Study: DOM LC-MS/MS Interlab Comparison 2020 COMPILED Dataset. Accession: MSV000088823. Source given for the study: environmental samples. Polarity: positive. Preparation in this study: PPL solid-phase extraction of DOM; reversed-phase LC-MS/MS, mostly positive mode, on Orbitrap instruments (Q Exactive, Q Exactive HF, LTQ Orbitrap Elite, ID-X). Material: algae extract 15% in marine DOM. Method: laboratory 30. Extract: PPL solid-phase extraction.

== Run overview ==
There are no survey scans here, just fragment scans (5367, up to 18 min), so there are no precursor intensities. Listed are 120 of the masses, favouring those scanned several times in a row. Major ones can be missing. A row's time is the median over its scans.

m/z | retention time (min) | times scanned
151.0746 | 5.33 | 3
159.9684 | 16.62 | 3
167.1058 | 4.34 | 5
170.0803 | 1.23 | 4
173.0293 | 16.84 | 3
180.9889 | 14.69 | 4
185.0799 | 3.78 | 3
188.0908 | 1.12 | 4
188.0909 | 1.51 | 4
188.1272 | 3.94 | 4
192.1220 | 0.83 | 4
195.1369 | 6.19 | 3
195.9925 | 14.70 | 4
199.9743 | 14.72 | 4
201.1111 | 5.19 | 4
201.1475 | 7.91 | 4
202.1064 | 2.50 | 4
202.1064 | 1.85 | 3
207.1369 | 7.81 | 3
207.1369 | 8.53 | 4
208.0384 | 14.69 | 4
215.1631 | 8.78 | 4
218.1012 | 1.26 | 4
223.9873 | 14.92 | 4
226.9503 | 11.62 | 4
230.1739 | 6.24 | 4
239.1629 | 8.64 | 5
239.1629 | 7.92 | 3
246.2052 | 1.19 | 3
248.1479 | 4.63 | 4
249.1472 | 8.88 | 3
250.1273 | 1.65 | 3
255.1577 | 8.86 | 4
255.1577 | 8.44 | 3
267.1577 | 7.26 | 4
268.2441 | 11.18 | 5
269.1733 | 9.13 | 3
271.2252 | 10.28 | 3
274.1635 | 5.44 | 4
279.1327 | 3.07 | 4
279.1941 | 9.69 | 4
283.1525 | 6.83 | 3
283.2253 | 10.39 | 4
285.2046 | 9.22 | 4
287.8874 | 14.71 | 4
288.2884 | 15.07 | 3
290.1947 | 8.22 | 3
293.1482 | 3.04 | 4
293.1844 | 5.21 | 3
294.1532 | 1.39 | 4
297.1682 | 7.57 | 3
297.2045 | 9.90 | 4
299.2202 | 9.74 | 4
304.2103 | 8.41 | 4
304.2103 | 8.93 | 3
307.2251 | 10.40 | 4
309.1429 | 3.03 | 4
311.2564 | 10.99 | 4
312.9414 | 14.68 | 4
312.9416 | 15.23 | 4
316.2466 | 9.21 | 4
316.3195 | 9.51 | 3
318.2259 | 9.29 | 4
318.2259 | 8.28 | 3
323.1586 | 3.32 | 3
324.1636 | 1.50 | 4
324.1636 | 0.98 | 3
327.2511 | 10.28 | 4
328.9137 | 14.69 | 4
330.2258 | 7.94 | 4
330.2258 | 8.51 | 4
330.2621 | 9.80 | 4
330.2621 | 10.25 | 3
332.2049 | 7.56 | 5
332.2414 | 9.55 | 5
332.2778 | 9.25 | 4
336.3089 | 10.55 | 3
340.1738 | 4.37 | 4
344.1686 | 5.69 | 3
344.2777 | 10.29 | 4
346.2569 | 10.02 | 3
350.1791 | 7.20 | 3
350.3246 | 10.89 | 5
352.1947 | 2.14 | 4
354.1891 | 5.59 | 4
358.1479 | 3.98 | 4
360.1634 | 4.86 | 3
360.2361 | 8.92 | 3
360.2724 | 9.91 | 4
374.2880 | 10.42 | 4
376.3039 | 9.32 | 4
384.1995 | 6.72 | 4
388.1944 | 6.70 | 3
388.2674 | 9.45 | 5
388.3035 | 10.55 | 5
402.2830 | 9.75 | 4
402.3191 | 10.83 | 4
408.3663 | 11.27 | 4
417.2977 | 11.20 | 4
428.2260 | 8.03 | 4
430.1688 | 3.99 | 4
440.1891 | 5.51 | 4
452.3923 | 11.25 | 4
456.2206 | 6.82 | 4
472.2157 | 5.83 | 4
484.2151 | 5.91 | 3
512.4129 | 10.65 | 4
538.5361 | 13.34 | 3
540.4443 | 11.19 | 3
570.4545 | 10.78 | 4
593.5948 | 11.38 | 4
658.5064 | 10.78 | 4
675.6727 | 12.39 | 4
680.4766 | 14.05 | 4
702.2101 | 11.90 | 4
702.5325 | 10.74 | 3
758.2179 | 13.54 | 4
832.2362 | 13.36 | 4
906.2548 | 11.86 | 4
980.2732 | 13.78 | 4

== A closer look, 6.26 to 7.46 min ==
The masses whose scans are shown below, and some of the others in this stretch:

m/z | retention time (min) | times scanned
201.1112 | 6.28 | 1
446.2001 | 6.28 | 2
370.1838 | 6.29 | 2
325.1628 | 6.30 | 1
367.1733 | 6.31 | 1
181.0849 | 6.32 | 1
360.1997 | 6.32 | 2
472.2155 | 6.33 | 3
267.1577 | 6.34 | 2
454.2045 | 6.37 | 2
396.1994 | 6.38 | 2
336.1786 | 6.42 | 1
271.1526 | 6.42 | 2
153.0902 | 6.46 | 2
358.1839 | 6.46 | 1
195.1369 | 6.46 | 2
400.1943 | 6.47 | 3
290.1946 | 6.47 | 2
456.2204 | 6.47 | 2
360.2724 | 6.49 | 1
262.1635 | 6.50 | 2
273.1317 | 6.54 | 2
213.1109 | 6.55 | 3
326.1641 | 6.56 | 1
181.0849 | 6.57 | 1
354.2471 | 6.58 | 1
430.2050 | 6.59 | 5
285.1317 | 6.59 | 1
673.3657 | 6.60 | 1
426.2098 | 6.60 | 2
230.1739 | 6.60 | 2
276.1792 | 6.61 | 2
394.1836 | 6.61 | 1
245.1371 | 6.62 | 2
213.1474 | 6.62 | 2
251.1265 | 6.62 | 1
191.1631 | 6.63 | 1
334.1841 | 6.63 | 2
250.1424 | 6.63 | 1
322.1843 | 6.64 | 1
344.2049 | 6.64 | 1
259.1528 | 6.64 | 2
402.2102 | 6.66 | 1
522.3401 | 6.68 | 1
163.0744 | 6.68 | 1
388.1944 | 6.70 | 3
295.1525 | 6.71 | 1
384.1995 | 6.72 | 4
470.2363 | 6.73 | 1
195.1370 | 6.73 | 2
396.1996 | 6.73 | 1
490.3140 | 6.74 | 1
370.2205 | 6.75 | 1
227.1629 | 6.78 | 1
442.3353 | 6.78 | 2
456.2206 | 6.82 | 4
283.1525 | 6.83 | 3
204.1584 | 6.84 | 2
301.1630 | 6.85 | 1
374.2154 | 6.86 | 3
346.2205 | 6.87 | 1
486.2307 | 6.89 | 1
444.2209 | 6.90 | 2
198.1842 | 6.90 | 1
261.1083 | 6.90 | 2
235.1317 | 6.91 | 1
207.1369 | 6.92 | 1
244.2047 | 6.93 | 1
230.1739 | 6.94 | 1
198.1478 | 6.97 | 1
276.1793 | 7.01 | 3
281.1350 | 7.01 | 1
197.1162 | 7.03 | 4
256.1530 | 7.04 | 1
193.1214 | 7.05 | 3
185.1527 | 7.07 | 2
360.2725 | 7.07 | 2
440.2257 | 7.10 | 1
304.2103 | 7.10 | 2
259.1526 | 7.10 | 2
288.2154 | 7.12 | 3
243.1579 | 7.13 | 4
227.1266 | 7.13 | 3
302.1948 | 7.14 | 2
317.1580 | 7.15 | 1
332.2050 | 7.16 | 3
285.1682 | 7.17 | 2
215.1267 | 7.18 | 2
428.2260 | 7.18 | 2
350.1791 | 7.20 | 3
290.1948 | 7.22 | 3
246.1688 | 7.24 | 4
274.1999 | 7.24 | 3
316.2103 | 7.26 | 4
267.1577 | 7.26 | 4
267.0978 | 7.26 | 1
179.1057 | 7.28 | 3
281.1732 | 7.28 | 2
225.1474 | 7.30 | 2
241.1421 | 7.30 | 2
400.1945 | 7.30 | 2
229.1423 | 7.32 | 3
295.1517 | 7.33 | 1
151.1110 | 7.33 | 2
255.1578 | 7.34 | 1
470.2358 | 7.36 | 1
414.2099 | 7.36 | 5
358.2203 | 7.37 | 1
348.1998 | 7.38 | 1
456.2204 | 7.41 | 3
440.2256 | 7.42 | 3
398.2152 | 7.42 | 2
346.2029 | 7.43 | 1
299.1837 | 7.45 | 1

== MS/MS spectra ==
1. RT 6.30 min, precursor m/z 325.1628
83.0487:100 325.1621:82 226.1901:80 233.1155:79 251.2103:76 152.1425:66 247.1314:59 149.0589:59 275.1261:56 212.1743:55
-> Tentative composition C17H25O6+.
Fragment ions:
83.0487 = C5H7O+
149.0589 = C9H9O2+
233.1155 = C14H17O3+ loss of C3H8O3
247.1314 = C15H19O3+ loss of C2H6O3
275.1261 = C16H19O4+
325.1621 = C17H25O6+ (precursor)

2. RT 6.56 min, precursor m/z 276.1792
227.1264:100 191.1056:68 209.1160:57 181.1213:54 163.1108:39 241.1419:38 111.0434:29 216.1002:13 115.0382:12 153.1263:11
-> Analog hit: 4-Oxododecanedioic acid | O=C(O)CCCCCCCC(=O)CCC(=O)O | [M+NH4]+ | delta +14.0157 | +CH2. That gives C13H22O5 ([M+NH4]+). Treat the relationship as a lead only.
Fragment ions:
111.0434 = C6H7O2+
153.1263 = C10H17O+
163.1108 = C11H15O+
181.1213 = C11H17O2+
191.1056 = C12H15O2+
209.1160 = C12H17O3+
227.1264 = C12H19O4+
241.1419 = C13H21O4+ loss of H2O + NH3

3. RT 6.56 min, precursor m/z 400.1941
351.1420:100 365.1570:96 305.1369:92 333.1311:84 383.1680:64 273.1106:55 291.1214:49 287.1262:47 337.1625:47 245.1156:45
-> Ion C19H30NO8+, likely [M+NH4]+ of C19H26O8; structure open.
Fragment ions:
273.1106 = C16H17O4+
287.1262 = C17H19O4+
291.1214 = C16H19O5+
305.1369 = C17H21O5+
333.1311 = C18H21O6+
337.1625 = C18H25O6+ loss of CH5NO2
351.1420 = C18H23O7+
365.1570 = C19H25O7+ loss of H2O + NH3
383.1680 = C19H27O8+ loss of NH3

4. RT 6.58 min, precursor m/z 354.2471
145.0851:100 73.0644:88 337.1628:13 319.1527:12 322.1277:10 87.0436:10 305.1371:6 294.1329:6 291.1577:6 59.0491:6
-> Ion C16H36NO7+, likely [M+NH4]+ of C16H32O7; structure open. Class: Organooxygen compounds.
Fragment ions:
59.0491 = C3H7O+
73.0644 = C4H9O+
87.0436 = C4H7O2+
145.0851 = C7H13O3+

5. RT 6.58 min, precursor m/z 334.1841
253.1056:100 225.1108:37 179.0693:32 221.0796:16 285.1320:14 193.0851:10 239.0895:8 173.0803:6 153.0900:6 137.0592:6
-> Ion C15H28NO7+, likely [M+NH4]+ of C15H24O7; structure open.
Fragment ions:
137.0592 = C8H9O2+
153.0900 = C9H13O2+
173.0803 = C8H13O4+
179.0693 = C10H11O3+
221.0796 = C12H13O4+
225.1108 = C12H17O4+
239.0895 = C12H15O5+
253.1056 = C13H17O5+
285.1320 = C14H21O6+

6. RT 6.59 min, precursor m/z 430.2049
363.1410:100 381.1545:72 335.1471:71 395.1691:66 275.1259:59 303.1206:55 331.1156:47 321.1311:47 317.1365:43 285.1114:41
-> Ion C20H32NO9+, likely [M+NH4]+ of C20H28O9; structure open.
Fragment ions:
285.1114 = C17H17O4+
303.1206 = C17H19O5+
317.1365 = C18H21O5+
321.1311 = C17H21O6+
331.1156 = C18H19O6+
335.1471 = C18H23O6+
363.1410 = C19H23O7+

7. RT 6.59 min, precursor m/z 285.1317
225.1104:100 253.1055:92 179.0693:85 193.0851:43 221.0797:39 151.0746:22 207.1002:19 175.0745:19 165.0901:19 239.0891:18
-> Ion C14H21O6+, likely [M+H]+ of C14H20O6; structure open.
Fragment ions:
151.0746 = C9H11O2+
165.0901 = C10H13O2+
175.0745 = C11H11O2+
179.0693 = C10H11O3+
193.0851 = C11H13O3+ loss of C3H8O3
207.1002 = C12H15O3+ loss of C2H6O3
221.0797 = C12H13O4+
225.1104 = C12H17O4+ loss of C2H4O2
239.0891 = C12H15O5+ loss of C2H6O
253.1055 = C13H17O5+ loss of CH4O

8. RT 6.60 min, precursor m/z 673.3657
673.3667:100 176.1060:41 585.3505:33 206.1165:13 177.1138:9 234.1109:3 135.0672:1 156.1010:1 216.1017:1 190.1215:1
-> Tentative formulas, best first: C36H53N2O10+ 0.33. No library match.

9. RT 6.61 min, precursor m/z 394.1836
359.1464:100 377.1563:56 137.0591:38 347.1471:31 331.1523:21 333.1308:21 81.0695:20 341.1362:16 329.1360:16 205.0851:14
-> Ion C20H28NO7+, likely [M+NH4]+ of C20H24O7; structure open.
Fragment ions:
81.0695 = C6H9+
137.0591 = C8H9O2+
205.0851 = C12H13O3+
329.1360 = C19H21O5+
331.1523 = C19H23O5+ loss of CH5NO2
333.1308 = C18H21O6+ loss of C2H7NO
341.1362 = C20H21O5+ loss of 2 H2O + NH3
347.1471 = C19H23O6+ loss of CH5NO
359.1464 = C20H23O6+ loss of H2O + NH3
377.1563 = C20H25O7+ loss of NH3

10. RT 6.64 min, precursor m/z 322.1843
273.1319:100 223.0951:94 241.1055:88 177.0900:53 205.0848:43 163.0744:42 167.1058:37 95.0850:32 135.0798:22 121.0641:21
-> Ion C14H28NO7+, likely [M+NH4]+ of C14H24O7; structure open.
Fragment ions:
95.0850 = C7H11+
121.0641 = C8H9O+
135.0798 = C9H11O+
163.0744 = C10H11O2+
167.1058 = C10H15O2+
177.0900 = C11H13O2+
205.0848 = C12H13O3+
223.0951 = C12H15O4+
241.1055 = C12H17O5+
273.1319 = C13H21O6+

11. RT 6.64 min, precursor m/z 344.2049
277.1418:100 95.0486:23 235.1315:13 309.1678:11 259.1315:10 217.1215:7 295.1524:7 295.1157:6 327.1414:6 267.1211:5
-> Ion C17H30NO6+, likely [M+NH4]+ of C17H26O6; structure open.
Fragment ions:
95.0486 = C6H7O+
217.1215 = C14H17O2+
235.1315 = C14H19O3+
259.1315 = C16H19O3+
267.1211 = C14H19O5+
277.1418 = C16H21O4+
295.1524 = C16H23O5+
309.1678 = C17H25O5+ loss of H2O + NH3

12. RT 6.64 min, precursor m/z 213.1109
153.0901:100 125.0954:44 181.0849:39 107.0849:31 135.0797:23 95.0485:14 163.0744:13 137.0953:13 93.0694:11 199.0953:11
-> Level 3: related to the [M+H-H2O]+ ion of Genipin, COC(=O)C1=COC(O)C2C(CO)=CCC12, with +H4 (+4.0313 Da). Ion formula C11H17O4+. The link is tentative.
Fragment ions:
93.0694 = C7H9+
95.0485 = C6H7O+
107.0849 = C8H11+
125.0954 = C8H13O+ loss of C3H4O3
135.0797 = C9H11O+ loss of C2H6O3
137.0953 = C9H13O+ loss of C2H4O3
153.0901 = C9H13O2+ loss of C2H4O2
163.0744 = C10H11O2+
181.0849 = C10H13O3+ loss of CH4O
199.0953 = C10H15O4+ loss of CH2

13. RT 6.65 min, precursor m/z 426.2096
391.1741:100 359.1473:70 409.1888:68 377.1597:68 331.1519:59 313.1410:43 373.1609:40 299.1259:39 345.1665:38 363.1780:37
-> Ion C21H32NO8+, likely [M+NH4]+ of C21H28O8; structure open.
Fragment ions:
299.1259 = C18H19O4+
313.1410 = C19H21O4+
331.1519 = C19H23O5+
359.1473 = C20H23O6+
363.1780 = C20H27O6+ loss of CH5NO2
391.1741 = C21H27O7+ loss of H2O + NH3

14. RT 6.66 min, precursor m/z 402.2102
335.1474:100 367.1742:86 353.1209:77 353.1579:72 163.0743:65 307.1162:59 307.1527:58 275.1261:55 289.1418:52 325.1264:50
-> Ion C19H32NO8+, likely [M+NH4]+ of C19H28O8; structure open.
Fragment ions:
163.0743 = C10H11O2+
275.1261 = C16H19O4+
289.1418 = C17H21O4+
307.1162 = C16H19O6+
307.1527 = C17H23O5+
325.1264 = C16H21O7+
335.1474 = C18H23O6+
353.1579 = C18H25O7+
367.1742 = C19H27O7+ loss of H2O + NH3

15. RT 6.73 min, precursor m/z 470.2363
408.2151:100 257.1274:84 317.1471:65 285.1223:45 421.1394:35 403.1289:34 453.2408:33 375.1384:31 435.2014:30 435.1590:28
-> The ion is C23H36NO9+. A better scan would help confirm this.

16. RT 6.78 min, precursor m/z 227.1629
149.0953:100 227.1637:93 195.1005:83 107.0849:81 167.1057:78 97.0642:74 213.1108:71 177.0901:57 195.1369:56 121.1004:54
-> Ion C13H23O3+, likely [M+H]+ of C13H22O3; structure open.
Fragment ions:
97.0642 = C6H9O+
107.0849 = C8H11+
121.1004 = C9H13+
149.0953 = C10H13O+
167.1057 = C10H15O2+ loss of C3H8O
195.1369 = C12H19O2+ loss of CH4O
227.1637 = C13H23O3+ (precursor)

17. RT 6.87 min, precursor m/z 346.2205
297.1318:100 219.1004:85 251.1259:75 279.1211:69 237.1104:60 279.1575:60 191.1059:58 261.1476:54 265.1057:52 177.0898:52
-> The ion is C17H32NO6+. A better scan would help confirm this.
Fragment ions:
177.0898 = C11H13O2+
251.1259 = C14H19O4+
261.1476 = C16H21O3+
279.1575 = C16H23O4+

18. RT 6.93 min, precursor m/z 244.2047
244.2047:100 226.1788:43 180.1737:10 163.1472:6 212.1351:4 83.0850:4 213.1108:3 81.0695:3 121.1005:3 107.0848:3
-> Fragments with one fitting formula: 163.1472 C12H19+, 121.1005 C9H13+, 107.0848 C8H11+, 83.0850 C6H11+, 81.0695 C6H9+. No confident formula. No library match.

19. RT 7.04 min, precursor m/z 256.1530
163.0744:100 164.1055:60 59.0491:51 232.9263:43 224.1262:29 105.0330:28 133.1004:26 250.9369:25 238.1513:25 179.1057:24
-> Tentative composition C13H22NO4+.
Fragment ions:
59.0491 = C3H7O+
105.0330 = C7H5O+
133.1004 = C10H13+
163.0744 = C10H11O2+
164.1055 = C10H14NO+ loss of C3H8O3
179.1057 = C11H15O2+ loss of C2H7NO2
224.1262 = C12H18NO3+ loss of CH4O

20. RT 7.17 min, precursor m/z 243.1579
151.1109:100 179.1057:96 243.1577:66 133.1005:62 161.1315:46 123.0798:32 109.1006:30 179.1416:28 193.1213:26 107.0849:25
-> Ion C13H23O4+, likely [M+H]+ of C13H22O4; structure open.
Fragment ions:
107.0849 = C8H11+
109.1006 = C8H13+
123.0798 = C8H11O+
133.1005 = C10H13+
151.1109 = C10H15O+ loss of C3H8O3
161.1315 = C12H17+
179.1057 = C11H15O2+
179.1416 = C12H19O+ loss of CH2O2 + H2O
193.1213 = C12H17O2+
243.1577 = C13H23O4+ (precursor)

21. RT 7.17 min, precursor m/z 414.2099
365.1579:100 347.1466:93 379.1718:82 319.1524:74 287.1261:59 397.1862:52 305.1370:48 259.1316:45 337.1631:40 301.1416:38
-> Ion C20H32NO8+, likely [M+NH4]+ of C20H28O8; structure open.
Fragment ions:
287.1261 = C17H19O4+
301.1416 = C18H21O4+
305.1370 = C17H21O5+
319.1524 = C18H23O5+
337.1631 = C18H25O6+ loss of C2H7NO2
347.1466 = C19H23O6+
365.1579 = C19H25O7+

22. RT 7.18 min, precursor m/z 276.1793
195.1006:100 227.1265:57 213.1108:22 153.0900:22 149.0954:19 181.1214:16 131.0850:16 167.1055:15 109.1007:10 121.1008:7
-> Ion C13H26NO5+, likely [M+NH4]+ of C13H22O5; structure open.
Fragment ions:
109.1007 = C8H13+
121.1008 = C9H13+
131.0850 = C10H11+
149.0954 = C10H13O+
167.1055 = C10H15O2+
181.1214 = C11H17O2+
195.1006 = C11H15O3+
213.1108 = C11H17O4+
227.1265 = C12H19O4+

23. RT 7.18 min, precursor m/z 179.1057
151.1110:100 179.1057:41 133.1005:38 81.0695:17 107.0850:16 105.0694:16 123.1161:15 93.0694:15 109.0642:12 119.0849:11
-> The ion is C11H15O2+.
Fragment ions:
81.0695 = C6H9+ loss of C5H6O2
93.0694 = C7H9+ loss of C4H6O2
105.0694 = C8H9+ loss of C3H6O2
107.0850 = C8H11+ loss of C3H4O2
109.0642 = C7H9O+ loss of C4H6O
119.0849 = C9H11+ loss of C2H4O2
123.1161 = C9H15+ loss of C2O2
133.1005 = C10H13+ loss of CH2O2
151.1110 = C10H15O+ loss of CO
179.1057 = C11H15O2+ (precursor)

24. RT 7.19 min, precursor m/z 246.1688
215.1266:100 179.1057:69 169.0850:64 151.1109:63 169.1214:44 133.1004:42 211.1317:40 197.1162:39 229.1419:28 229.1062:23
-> The ion is C12H24NO4+.
Fragment ions:
133.1004 = C10H13+
151.1109 = C10H15O+
169.0850 = C9H13O3+
169.1214 = C10H17O2+ loss of C2H7NO2
179.1057 = C11H15O2+
197.1162 = C11H17O3+
211.1317 = C12H19O3+ loss of H2O + NH3
215.1266 = C11H19O4+ loss of CH5N
229.1419 = C12H21O4+ loss of NH3

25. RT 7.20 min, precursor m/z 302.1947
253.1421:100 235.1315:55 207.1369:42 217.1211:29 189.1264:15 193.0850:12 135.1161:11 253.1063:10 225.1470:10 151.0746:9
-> The ion is C15H28NO5+.
Fragment ions:
135.1161 = C10H15+
151.0746 = C9H11O2+
189.1264 = C13H17O+
207.1369 = C13H19O2+
217.1211 = C14H17O2+
225.1470 = C13H21O3+ loss of C2H7NO2
235.1315 = C14H19O3+
253.1421 = C14H21O4+

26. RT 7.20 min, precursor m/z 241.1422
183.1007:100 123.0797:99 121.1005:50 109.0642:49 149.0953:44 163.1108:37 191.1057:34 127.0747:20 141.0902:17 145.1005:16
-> The ion is C13H21O4+.
Fragment ions:
109.0642 = C7H9O+
121.1005 = C9H13+
123.0797 = C8H11O+
127.0747 = C7H11O2+
141.0902 = C8H13O2+
145.1005 = C11H13+
149.0953 = C10H13O+ loss of C3H8O3
163.1108 = C11H15O+ loss of C2H6O3
183.1007 = C10H15O3+ loss of C3H6O
191.1057 = C12H15O2+

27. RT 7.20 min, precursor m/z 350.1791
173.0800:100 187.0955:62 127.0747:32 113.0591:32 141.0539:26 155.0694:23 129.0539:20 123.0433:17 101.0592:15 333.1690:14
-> Ion C15H28NO8+, likely [M+NH4]+ of C15H24O8; structure open.
Fragment ions:
101.0592 = C5H9O2+
113.0591 = C6H9O2+
123.0433 = C7H7O2+
127.0747 = C7H11O2+
129.0539 = C6H9O3+
141.0539 = C7H9O3+
155.0694 = C8H11O3+
173.0800 = C8H13O4+
187.0955 = C9H15O4+

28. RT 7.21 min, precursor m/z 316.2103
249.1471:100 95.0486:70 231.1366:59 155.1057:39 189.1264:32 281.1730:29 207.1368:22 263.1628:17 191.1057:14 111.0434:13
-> The ion is C16H30NO5+.
Fragment ions:
95.0486 = C6H7O+
111.0434 = C6H7O2+
155.1057 = C9H15O2+
189.1264 = C13H17O+
207.1368 = C13H19O2+
231.1366 = C15H19O2+
249.1471 = C15H21O3+
263.1628 = C16H23O3+ loss of 2 H2O + NH3
281.1730 = C16H25O4+ loss of H2O + NH3

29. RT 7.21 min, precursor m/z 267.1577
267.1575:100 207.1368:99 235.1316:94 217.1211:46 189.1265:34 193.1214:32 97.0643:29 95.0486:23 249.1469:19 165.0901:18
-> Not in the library, but it fragments like Methyl jasmonate (CCC=CCC1C(=O)CCC1CC(=O)OC) offset by +42.0106 = +C2H2O. Ion C15H23O4+, neutral C15H22O4. The scaffold is a hypothesis.
Fragment ions:
95.0486 = C6H7O+
97.0643 = C6H9O+
165.0901 = C10H13O2+
189.1265 = C13H17O+ loss of C2H6O3
193.1214 = C12H17O2+ loss of C3H6O2
207.1368 = C13H19O2+ loss of C2H4O2
217.1211 = C14H17O2+
235.1316 = C14H19O3+ loss of CH4O
249.1469 = C15H21O3+ loss of H2O
267.1575 = C15H23O4+ (precursor)

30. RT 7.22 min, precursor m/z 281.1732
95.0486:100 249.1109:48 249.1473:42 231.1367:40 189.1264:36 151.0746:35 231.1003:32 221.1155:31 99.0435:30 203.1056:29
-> Ion C16H25O4+, likely [M+H]+ of C16H24O4; structure open.
Fragment ions:
95.0486 = C6H7O+
99.0435 = C5H7O2+
151.0746 = C9H11O2+
189.1264 = C13H17O+ loss of C3H8O3
203.1056 = C13H15O2+
221.1155 = C13H17O3+ loss of C3H8O
231.1367 = C15H19O2+
249.1473 = C15H21O3+ loss of CH4O

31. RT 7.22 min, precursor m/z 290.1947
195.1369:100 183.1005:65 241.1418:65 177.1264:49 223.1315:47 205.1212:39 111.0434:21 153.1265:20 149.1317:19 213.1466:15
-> Ion C14H28NO5+, likely [M+NH4]+ of C14H24O5; structure open.
Fragment ions:
111.0434 = C6H7O2+
149.1317 = C11H17+
153.1265 = C10H17O+
177.1264 = C12H17O+
195.1369 = C12H19O2+
205.1212 = C13H17O2+
213.1466 = C12H21O3+ loss of C2H7NO2
223.1315 = C13H19O3+
241.1418 = C13H21O4+

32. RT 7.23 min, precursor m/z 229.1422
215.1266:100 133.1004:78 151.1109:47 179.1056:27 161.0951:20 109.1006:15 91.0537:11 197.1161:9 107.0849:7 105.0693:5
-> The ion is C12H21O4+.
Fragment ions:
91.0537 = C7H7+
105.0693 = C8H9+
107.0849 = C8H11+
109.1006 = C8H13+
133.1004 = C10H13+
151.1109 = C10H15O+ loss of C2H6O3
161.0951 = C11H13O+
179.1056 = C11H15O2+
197.1161 = C11H17O3+ loss of CH4O
215.1266 = C11H19O4+ loss of CH2

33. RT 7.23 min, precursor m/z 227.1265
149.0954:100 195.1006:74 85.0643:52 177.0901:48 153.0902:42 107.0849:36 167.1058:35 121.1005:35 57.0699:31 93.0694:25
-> Level 3: related to the [M+H]+ ion of Methyl jasmonate, CCC=CCC1C(=O)CCC1CC(=O)OC, with +O -CH2 (+1.9793 Da). So [M+H]+ of C12H18O4. The scaffold is a hypothesis.
Fragment ions:
57.0699 = C4H9+
85.0643 = C5H9O+
93.0694 = C7H9+
107.0849 = C8H11+
121.1005 = C9H13+
149.0954 = C10H13O+ loss of C2H6O3
153.0902 = C9H13O2+ loss of C3H6O2
167.1058 = C10H15O2+ loss of C2H4O2
177.0901 = C11H13O2+
195.1006 = C11H15O3+ loss of CH4O

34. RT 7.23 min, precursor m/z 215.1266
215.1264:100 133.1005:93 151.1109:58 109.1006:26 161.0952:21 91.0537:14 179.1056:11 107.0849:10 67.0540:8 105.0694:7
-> The ion is C11H19O4+.
Fragment ions:
67.0540 = C5H7+
91.0537 = C7H7+
105.0694 = C8H9+
107.0849 = C8H11+
109.1006 = C8H13+
133.1005 = C10H13+
151.1109 = C10H15O+ loss of CH2O2 + H2O
161.0952 = C11H13O+ loss of 3 H2O
179.1056 = C11H15O2+ loss of 2 H2O
215.1264 = C11H19O4+ (precursor)

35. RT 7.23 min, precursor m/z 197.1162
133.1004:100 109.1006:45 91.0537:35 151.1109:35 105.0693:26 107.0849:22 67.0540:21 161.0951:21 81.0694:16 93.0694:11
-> The ion is C11H17O3+.
Fragment ions:
67.0540 = C5H7+
81.0694 = C6H9+
91.0537 = C7H7+
93.0694 = C7H9+
105.0693 = C8H9+ loss of C3H8O3
107.0849 = C8H11+ loss of C3H6O3
109.1006 = C8H13+ loss of C3H4O3
133.1004 = C10H13+ loss of CH2O2 + H2O
151.1109 = C10H15O+ loss of CH2O2
161.0951 = C11H13O+ loss of 2 H2O

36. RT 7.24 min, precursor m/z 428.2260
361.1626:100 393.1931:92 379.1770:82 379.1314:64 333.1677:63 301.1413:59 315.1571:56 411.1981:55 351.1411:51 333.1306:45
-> Ion C21H34NO8+, likely [M+NH4]+ of C21H30O8; structure open.
Fragment ions:
301.1413 = C18H21O4+
315.1571 = C19H23O4+
333.1306 = C18H21O6+
333.1677 = C19H25O5+
351.1411 = C18H23O7+
361.1626 = C20H25O6+
411.1981 = C21H31O8+ loss of NH3

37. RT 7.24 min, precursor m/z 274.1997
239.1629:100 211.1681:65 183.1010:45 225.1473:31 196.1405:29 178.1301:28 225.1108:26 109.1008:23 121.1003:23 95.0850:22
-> Ion C14H28NO4+, likely [M+NH4]+ of C14H24O4; structure open.
Fragment ions:
95.0850 = C7H11+
109.1008 = C8H13+
121.1003 = C9H13+
211.1681 = C13H23O2+ loss of CH5NO2
225.1473 = C13H21O3+
239.1629 = C14H23O3+ loss of H2O + NH3

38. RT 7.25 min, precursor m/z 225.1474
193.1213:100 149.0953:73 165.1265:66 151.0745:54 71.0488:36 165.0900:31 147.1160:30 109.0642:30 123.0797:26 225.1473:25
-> The ion is C13H21O3+.
Fragment ions:
71.0488 = C4H7O+
109.0642 = C7H9O+
123.0797 = C8H11O+
147.1160 = C11H15+ loss of C2H6O3
149.0953 = C10H13O+ loss of C3H8O2
151.0745 = C9H11O2+ loss of C4H10O
165.0900 = C10H13O2+ loss of C3H8O
165.1265 = C11H17O+ loss of C2H4O2
193.1213 = C12H17O2+ loss of CH4O
225.1473 = C13H21O3+ (precursor)

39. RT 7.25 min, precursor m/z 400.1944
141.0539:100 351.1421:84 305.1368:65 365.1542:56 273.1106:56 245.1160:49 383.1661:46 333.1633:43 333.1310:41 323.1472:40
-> Ion C19H30NO8+, likely [M+NH4]+ of C19H26O8; structure open.
Fragment ions:
141.0539 = C7H9O3+
273.1106 = C16H17O4+
305.1368 = C17H21O5+
323.1472 = C17H23O6+ loss of C2H7NO2
333.1310 = C18H21O6+
351.1421 = C18H23O7+

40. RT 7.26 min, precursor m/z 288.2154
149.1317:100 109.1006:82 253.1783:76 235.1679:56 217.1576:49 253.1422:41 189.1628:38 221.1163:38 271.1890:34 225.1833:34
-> Ion C15H30NO4+, likely [M+NH4]+ of C15H26O4; structure open.
Fragment ions:
109.1006 = C8H13+
149.1317 = C11H17+
189.1628 = C14H21+
217.1576 = C15H21O+
225.1833 = C14H25O2+ loss of CH5NO2
235.1679 = C15H23O2+ loss of 2 H2O + NH3
253.1783 = C15H25O3+ loss of H2O + NH3
271.1890 = C15H27O4+ loss of NH3

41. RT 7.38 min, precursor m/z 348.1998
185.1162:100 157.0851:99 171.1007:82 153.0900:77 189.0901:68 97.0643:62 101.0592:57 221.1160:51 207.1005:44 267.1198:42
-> Tentative composition C17H32NO4S+. The selected precursor is its M+2 isotope peak.

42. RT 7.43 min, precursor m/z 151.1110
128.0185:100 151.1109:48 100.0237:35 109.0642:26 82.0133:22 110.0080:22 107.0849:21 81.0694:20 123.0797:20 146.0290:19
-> The ion is C10H15O+. Some main peaks are unassigned, so the spectrum may be mixed.

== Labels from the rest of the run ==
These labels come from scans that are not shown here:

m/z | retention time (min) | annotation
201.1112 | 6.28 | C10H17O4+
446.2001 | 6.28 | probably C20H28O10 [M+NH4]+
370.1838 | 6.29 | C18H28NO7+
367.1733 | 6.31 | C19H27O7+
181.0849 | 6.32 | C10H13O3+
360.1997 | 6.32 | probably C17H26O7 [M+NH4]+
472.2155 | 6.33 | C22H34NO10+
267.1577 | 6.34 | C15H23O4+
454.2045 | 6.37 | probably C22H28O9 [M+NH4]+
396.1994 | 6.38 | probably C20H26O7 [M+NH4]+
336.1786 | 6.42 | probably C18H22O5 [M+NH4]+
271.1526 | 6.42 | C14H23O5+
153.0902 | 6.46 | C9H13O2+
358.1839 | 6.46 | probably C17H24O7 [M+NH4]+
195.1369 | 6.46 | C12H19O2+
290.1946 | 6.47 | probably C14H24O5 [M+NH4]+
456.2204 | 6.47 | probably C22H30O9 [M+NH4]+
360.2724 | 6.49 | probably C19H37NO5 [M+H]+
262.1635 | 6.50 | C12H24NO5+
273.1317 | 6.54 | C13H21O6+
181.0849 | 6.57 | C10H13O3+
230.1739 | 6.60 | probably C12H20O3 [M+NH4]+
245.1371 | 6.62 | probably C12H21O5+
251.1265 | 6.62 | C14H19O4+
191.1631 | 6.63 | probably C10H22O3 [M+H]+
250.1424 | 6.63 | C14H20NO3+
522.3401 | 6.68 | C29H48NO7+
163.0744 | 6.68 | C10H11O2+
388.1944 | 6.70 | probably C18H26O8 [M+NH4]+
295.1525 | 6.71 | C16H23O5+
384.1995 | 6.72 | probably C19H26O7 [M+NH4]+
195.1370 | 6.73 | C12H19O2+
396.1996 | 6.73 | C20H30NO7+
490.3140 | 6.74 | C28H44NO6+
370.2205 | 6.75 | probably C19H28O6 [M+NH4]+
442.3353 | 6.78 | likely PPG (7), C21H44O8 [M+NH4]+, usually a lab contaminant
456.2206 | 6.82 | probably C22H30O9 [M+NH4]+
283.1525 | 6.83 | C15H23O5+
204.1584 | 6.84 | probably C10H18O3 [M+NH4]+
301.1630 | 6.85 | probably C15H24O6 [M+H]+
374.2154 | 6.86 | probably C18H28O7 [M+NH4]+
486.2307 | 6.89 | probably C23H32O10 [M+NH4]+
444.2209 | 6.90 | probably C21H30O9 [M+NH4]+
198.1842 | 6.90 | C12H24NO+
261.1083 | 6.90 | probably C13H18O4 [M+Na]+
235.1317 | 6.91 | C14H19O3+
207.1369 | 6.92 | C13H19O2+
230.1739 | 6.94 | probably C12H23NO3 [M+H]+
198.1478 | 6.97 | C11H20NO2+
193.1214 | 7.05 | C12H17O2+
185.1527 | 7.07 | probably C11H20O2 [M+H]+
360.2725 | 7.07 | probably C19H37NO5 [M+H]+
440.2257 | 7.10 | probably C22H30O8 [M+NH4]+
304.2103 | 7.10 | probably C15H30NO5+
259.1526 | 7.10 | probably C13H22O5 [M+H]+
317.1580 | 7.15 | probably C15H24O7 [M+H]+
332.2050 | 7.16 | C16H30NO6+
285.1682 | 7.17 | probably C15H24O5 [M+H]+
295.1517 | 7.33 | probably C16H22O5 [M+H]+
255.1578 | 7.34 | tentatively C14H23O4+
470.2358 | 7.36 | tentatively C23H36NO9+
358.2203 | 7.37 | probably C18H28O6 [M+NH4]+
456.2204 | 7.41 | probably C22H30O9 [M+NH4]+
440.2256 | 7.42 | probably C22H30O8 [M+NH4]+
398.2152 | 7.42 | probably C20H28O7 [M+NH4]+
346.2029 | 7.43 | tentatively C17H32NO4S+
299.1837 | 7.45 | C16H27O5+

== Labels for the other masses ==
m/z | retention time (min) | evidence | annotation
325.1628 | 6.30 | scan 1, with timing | probably [M+H-H2O]+ of the molecule that gives 360.1997 (C17H26O7)
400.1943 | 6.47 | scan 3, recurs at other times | probably C19H26O8 [M+NH4]+ (perhaps background, or a peak's tail)
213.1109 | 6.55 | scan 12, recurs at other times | C11H17O4+ (perhaps background, or a peak's tail)
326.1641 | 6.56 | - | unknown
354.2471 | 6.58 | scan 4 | probably C16H32O7 [M+NH4]+
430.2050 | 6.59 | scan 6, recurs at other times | probably C20H28O9 [M+NH4]+ (perhaps background, or a peak's tail)
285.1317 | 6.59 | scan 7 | probably C14H20O6 [M+H]+
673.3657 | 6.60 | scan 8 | unknown
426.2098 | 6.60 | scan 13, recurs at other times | probably C21H28O8 [M+NH4]+ (perhaps background, or a peak's tail)
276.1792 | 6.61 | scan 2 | probably C13H22O5 [M+NH4]+
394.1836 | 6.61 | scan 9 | probably C20H24O7 [M+NH4]+
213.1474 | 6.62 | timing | probably [M+H]+ of the molecule that gives 230.1739 (C12H20O3)
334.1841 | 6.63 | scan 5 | probably C15H24O7 [M+NH4]+
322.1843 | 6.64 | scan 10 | probably C14H24O7 [M+NH4]+
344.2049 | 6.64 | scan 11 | probably C17H26O6 [M+NH4]+
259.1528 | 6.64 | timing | probably [M+H]+ of the molecule that gives 276.1792 (C13H22O5)
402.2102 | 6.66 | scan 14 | probably C19H28O8 [M+NH4]+
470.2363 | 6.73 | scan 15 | probably C23H36NO9+
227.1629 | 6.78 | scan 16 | probably C13H22O3 [M+H]+
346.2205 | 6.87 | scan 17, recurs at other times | probably C17H32NO6+ (perhaps background, or a peak's tail)
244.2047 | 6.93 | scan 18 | unknown
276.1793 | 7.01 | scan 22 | probably C13H22O5 [M+NH4]+
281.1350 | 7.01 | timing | probably [M+Na]+ of the molecule that gives 276.1793 (C13H22O5)
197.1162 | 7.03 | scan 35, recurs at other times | C11H17O3+ (perhaps background, or a peak's tail)
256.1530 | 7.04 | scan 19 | tentatively C13H22NO4+
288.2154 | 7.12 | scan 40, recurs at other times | probably C15H26O4 [M+NH4]+ (perhaps background, or a peak's tail)
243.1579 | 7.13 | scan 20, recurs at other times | probably C13H22O4 [M+H]+ (perhaps background, or a peak's tail)
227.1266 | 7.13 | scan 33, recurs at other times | probably C12H18O4 [M+H]+ (perhaps background, or a peak's tail)
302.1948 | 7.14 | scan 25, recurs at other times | C15H28NO5+ (perhaps background, or a peak's tail)
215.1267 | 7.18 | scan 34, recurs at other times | C11H19O4+ (perhaps background, or a peak's tail)
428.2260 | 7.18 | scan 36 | probably C21H30O8 [M+NH4]+
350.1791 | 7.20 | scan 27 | probably C15H24O8 [M+NH4]+
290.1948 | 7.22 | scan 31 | probably C14H24O5 [M+NH4]+
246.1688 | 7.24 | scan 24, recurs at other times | C12H24NO4+ (perhaps background, or a peak's tail)
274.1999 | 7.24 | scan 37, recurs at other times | probably C14H24O4 [M+NH4]+ (perhaps background, or a peak's tail)
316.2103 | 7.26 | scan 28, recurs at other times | C16H30NO5+ (perhaps background, or a peak's tail)
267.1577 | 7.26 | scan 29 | C15H23O4+
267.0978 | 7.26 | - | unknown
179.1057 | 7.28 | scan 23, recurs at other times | C11H15O2+ (perhaps background, or a peak's tail)
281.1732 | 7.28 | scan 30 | probably C16H24O4 [M+H]+
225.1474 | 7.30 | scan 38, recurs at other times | C13H21O3+ (perhaps background, or a peak's tail)
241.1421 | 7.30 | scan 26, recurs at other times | C13H21O4+ (perhaps background, or a peak's tail)
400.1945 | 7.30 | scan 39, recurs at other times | probably C19H26O8 [M+NH4]+ (perhaps background, or a peak's tail)
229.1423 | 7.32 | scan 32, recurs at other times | C12H21O4+ (perhaps background, or a peak's tail)
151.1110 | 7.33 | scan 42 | probably C10H15O+ (the spectrum may be mixed)
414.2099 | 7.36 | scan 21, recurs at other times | probably C20H28O8 [M+NH4]+ (perhaps background, or a peak's tail)
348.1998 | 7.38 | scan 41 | perhaps an isotope peak of C17H32NO4S+

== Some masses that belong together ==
- At 6.32 min, 2 masses probably come from one molecule, C17H26O7: 360.1997 [M+NH4]+ and 325.1628 [M+H-H2O]+.
- At 6.60 min, 2 masses probably come from one molecule, C12H20O3: 230.1739 [M+NH4]+ and 213.1474 [M+H]+.
- At 6.61 min, 2 masses probably come from one molecule, C13H22O5: 276.1792 [M+NH4]+ and 259.1528 [M+H]+.
- At 7.01 min, 2 masses probably come from one molecule, C13H22O5: 276.1793 [M+NH4]+ and 281.1350 [M+Na]+.